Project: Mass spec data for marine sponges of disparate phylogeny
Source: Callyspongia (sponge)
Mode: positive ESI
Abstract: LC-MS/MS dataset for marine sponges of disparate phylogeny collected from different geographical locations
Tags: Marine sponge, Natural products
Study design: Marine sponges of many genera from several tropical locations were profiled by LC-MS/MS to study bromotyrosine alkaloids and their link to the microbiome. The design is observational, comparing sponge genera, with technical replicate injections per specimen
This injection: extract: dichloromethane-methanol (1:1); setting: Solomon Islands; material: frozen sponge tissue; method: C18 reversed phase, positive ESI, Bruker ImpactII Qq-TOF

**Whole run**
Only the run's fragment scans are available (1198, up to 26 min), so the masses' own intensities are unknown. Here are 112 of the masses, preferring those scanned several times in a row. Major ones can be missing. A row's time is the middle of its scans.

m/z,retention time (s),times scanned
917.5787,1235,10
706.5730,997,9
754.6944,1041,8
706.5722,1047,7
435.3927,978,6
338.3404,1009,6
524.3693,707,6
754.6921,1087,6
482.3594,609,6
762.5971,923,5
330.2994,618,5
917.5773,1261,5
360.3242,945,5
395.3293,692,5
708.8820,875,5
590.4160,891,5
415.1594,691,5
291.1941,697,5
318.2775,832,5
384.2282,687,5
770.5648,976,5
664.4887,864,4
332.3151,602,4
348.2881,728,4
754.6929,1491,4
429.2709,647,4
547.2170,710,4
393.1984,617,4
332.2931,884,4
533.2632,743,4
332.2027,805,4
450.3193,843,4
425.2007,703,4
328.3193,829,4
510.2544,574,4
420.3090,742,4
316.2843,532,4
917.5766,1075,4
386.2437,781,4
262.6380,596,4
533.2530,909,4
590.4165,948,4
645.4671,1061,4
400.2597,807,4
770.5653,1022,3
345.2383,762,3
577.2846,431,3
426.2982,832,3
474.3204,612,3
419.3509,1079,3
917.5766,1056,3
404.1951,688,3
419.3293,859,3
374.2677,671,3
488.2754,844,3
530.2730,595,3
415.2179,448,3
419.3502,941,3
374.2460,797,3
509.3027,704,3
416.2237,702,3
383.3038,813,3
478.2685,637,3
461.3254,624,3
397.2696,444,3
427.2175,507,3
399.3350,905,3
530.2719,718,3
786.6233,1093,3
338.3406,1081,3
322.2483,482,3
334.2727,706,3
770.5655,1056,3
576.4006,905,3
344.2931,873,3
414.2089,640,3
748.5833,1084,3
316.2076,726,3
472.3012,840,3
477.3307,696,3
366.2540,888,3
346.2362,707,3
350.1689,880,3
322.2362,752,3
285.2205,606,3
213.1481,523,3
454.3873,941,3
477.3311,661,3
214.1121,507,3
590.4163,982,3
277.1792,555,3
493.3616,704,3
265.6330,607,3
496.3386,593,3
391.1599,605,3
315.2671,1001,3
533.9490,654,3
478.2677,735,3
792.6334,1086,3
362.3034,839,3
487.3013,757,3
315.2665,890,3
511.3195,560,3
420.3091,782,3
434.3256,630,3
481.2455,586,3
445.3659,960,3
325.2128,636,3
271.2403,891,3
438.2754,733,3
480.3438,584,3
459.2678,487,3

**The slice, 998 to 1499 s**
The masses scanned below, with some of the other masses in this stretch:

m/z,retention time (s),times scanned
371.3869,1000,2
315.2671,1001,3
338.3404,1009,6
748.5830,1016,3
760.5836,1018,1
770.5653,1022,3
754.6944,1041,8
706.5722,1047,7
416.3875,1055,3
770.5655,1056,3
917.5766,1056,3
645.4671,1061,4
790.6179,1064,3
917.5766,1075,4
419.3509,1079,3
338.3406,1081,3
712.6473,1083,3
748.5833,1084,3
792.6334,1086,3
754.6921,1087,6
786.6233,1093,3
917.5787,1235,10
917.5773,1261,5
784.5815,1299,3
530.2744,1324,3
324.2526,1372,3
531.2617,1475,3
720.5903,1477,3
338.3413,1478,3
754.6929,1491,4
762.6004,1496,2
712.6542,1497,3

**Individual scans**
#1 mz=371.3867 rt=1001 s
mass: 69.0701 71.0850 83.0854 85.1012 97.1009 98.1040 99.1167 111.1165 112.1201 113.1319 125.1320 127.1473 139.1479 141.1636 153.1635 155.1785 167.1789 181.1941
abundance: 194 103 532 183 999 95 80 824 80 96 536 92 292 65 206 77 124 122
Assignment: C24H51O2+; most likely C24H50O2 as [M+H]+. No structure assigned. (p = 0.97). Class: Fatty Acyls.
Ranked candidates for C24H50O2 [M+H]+: 0.07 1,24-Tetracosanediol, OCCCCCCCCCCCCCCCCCCCCCCCCO; 0.06 tetracosane-1,14-diol, CCCCCCCCCCC(O)CCCCCCCCCCCCCO; 0.04 tetracosane-1,15-diol, CCCCCCCCCC(O)CCCCCCCCCCCCCCO; 0.04 tetracosane-1,12-diol, CCCCCCCCCCCCC(O)CCCCCCCCCCCO; 0.03 tetracosane-1,19-diol, CCCCCC(O)CCCCCCCCCCCCCCCCCCO; 0.76 not listed
Annotated peaks: m/z 69.0701 C5H9+; m/z 71.0850 C5H11+; m/z 83.0854 C6H11+; m/z 85.1012 C6H13+; m/z 97.1009 C7H13+; m/z 99.1167 C7H15+; m/z 111.1165 C8H15+; m/z 113.1319 C8H17+; m/z 125.1320 C9H17+; m/z 127.1473 C9H19+; m/z 139.1479 C10H19+; m/z 141.1636 C10H21+; m/z 153.1635 C11H21+; m/z 155.1785 C11H23+; m/z 167.1789 C12H23+; m/z 181.1941 C13H25+

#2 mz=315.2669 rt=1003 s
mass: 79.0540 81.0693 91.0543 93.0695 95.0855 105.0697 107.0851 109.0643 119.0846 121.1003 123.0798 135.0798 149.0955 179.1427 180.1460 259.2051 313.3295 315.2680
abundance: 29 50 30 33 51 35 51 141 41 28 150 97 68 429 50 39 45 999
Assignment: Ion formula C22H35O+; adduct and structure open. (p = 0.92).
Ranked candidates for C22H34O [M+H]+: 0.11 CCCCCC1=CC2=C(C(C)C1)C1C=C(C)CCC1C(C)(C)O2; 0.11 CC(C)=CCCC(C)=CCC1CC(CC=C(C)C)C(C)=CC1=O; 0.78 not listed
Annotated peaks: m/z 79.0540 C6H7+; m/z 81.0693 C6H9+; m/z 91.0543 C7H7+; m/z 93.0695 C7H9+; m/z 95.0855 C7H11+; m/z 105.0697 C8H9+; m/z 107.0851 C8H11+; m/z 109.0643 C7H9O+; m/z 119.0846 C9H11+; m/z 121.1003 C9H13+; m/z 123.0798 C8H11O+; m/z 135.0798 C9H11O+; m/z 149.0955 C10H13O+; m/z 179.1427 C12H19O+; m/z 259.2051 C18H27O+ (loss of C4H8); m/z 315.2680 C22H35O+ precursor

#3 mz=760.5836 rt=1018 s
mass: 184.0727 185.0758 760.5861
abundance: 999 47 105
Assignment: C42H83NO8P+; most likely C42H82NO8P as [M+H]+. No structure assigned. (p = 0.94). Class: Glycerophospholipids.
Annotated peaks: m/z 184.0727 C5H15NO4P+; m/z 760.5861 C42H83NO8P+ precursor

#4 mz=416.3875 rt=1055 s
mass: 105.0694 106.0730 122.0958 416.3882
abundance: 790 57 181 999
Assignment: C28H50NO+; most likely C28H49NO as [M+H]+. No structure assigned. (p = 0.99).
Ranked candidates for C28H49NO [M+H]+: 0.17 CCCCCCCCCCCCCCCCCCCC(=O)NCCc1ccccc1 (in silico); 0.83 not listed
Annotated peaks: m/z 105.0694 C8H9+; m/z 122.0958 C8H12N+; m/z 416.3882 C28H50NO+ precursor

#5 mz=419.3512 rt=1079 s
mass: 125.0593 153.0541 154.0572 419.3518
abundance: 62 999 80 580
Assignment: C27H47O3+; most likely C27H46O3 as [M+H]+. No structure assigned. (p = 0.91).
Ranked candidates for C27H46O3 [M+H]+: 0.08 CCCCCCCCCCCCCCCCCCCCC1=CC(=O)C=C(OC)C1=O (in silico); 0.04 COc1c(O)cc(O)cc1CCC(C)CCCC(C)CCCC(C)CCC=C(C)C; 0.88 not listed
Annotated peaks: m/z 125.0593 C7H9O2+; m/z 153.0541 C8H9O3+; m/z 419.3518 C27H47O3+ precursor

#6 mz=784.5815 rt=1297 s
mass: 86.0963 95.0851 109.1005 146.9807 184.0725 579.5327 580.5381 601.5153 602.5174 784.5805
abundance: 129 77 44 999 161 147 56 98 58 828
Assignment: [M+Na]+ of C42H84NO8P. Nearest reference: PC 34:0; the fit is partial.
Annotated peaks: m/z 86.0963 C5H12N+; m/z 95.0851 C7H11+; m/z 109.1005 C8H13+; m/z 146.9807 C2H5NaO4P+; m/z 784.5805 C42H84NNaO8P+ precursor

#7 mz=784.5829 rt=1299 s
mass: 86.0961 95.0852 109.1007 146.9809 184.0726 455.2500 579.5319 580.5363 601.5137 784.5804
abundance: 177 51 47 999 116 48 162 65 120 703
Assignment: [M+Na]+ of PC 34:0, C42H84NO8P; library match, given at the level the spectrum supports. Sum composition; the individual chains are not resolved. Belongs to phosphatidylcholine.
Annotated peaks: m/z 86.0961 C5H12N+; m/z 95.0852 C7H11+; m/z 109.1007 C8H13+; m/z 146.9809 C2H5NaO4P+; m/z 455.2500 C22H41NaO6P+; m/z 784.5804 C42H84NNaO8P+ precursor

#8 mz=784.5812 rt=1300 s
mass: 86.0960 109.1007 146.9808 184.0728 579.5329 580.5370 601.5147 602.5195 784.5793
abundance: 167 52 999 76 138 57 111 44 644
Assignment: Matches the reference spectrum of PC 34:0: C42H84NO8P, ion [M+Na]+.
Annotated peaks: m/z 86.0960 C5H12N+; m/z 109.1007 C8H13+; m/z 146.9808 C2H5NaO4P+; m/z 784.5793 C42H84NNaO8P+ precursor

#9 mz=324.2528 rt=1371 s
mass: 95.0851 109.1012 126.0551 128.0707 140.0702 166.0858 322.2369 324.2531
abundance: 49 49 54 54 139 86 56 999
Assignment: C19H34NO3+; most likely C19H33NO3 as [M+H]+. No structure assigned. (p = 0.96). Class: Pyrrolidines.
Ranked candidates for C19H33NO3 [M+H]+: 0.15 Melophlin O, CCC(C)CCCCCCCCC(O)=C1C(=O)C(C)N(C)C1=O; 0.12 Melophlin N, CC(C)CCCCCCCCCC(O)=C1C(=O)C(C)N(C)C1=O; 0.09 Melophlin C, CCCCCCCC(C)CCCC(O)=C1C(=O)C(C)N(C)C1=O; 0.06 melophlin B, CCCCCCCCC(C)CCC(O)=C1C(=O)C(C)N(C)C1=O; 0.58 not listed
Annotated peaks: m/z 95.0851 C7H11+; m/z 109.1012 C8H13+; m/z 126.0551 C6H8NO2+; m/z 128.0707 C6H10NO2+; m/z 140.0702 C7H10NO2+; m/z 166.0858 C9H12NO2+; m/z 324.2531 C19H34NO3+ precursor

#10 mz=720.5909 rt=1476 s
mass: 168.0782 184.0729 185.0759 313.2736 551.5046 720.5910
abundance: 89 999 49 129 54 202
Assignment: Lipid: PC O-32:0 (C40H82NO7P, [M+H]+).
Annotated peaks: m/z 168.0782 C5H15NO3P+; m/z 184.0729 C5H15NO4P+; m/z 313.2736 C19H37O3+; m/z 720.5910 C40H83NO7P+ precursor

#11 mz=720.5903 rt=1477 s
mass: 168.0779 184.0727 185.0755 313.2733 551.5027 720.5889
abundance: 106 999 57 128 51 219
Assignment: Level 3: PC O-32:0 | C40H82NO7P | [M+H]+.
Annotated peaks: m/z 168.0779 C5H15NO3P+; m/z 184.0727 C5H15NO4P+; m/z 313.2733 C19H37O3+; m/z 551.5027 C35H67O4+; m/z 720.5889 C40H83NO7P+ precursor

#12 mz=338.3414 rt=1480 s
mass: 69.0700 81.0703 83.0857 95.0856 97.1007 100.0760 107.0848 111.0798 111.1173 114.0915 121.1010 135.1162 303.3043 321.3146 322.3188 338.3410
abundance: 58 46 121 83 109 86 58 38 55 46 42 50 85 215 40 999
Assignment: C22H44NO+; most likely C22H43NO as [M+H]+. No structure assigned. (p = 0.95). Class: Fatty Acyls.
Annotated peaks: m/z 69.0700 C5H9+; m/z 81.0703 C6H9+; m/z 83.0857 C6H11+; m/z 95.0856 C7H11+; m/z 97.1007 C7H13+; m/z 100.0760 C5H10NO+; m/z 107.0848 C8H11+; m/z 111.0798 C7H11O+; m/z 111.1173 C8H15+; m/z 114.0915 C6H12NO+; m/z 121.1010 C9H13+; m/z 135.1162 C10H15+; m/z 303.3043 C22H39+ (loss of H2O + NH3); m/z 321.3146 C22H41O+ (loss of NH3); m/z 338.3410 C22H44NO+ precursor

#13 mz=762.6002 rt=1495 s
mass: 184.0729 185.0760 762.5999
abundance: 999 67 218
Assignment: Lipid: PC 34:0 (C42H84NO8P, [M+H]+).
Annotated peaks: m/z 184.0729 C5H15NO4P+; m/z 762.5999 C42H85NO8P+ precursor

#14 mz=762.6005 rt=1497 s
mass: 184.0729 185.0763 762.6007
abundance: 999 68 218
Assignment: [M+H]+ of PC 34:0, C42H84NO8P (rule-based lipid annotation).
Annotated peaks: m/z 184.0729 C5H15NO4P+; m/z 762.6007 C42H85NO8P+ precursor

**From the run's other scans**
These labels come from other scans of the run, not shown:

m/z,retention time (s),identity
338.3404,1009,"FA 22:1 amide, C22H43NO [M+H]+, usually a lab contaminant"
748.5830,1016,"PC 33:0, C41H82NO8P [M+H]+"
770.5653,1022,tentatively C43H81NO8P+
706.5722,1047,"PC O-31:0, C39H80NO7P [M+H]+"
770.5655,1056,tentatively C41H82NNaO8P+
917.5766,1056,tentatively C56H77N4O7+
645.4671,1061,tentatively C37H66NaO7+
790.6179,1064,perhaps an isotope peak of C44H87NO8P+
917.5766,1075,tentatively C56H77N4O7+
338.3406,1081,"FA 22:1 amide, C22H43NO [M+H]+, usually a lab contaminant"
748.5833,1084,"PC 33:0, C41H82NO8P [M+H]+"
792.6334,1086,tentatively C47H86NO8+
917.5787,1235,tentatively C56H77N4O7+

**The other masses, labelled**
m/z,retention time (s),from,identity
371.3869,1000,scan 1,probably C24H50O2 [M+H]+
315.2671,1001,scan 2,C22H35O+
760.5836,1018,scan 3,probably C42H82NO8P [M+H]+
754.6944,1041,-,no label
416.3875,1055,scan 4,probably C28H49NO [M+H]+
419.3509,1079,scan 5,probably C27H46O3 [M+H]+
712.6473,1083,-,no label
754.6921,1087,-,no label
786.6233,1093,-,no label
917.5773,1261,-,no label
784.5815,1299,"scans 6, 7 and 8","putatively PC 34:0, C42H84NO8P [M+Na]+"
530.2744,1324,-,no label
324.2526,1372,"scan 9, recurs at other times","probably C19H33NO3 [M+H]+ (perhaps background, or a peak's tail)"
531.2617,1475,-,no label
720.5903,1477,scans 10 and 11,"PC O-32:0, C40H82NO7P [M+H]+"
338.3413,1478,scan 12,probably C22H43NO [M+H]+
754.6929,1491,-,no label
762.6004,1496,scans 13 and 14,"PC 34:0, C42H84NO8P [M+H]+"
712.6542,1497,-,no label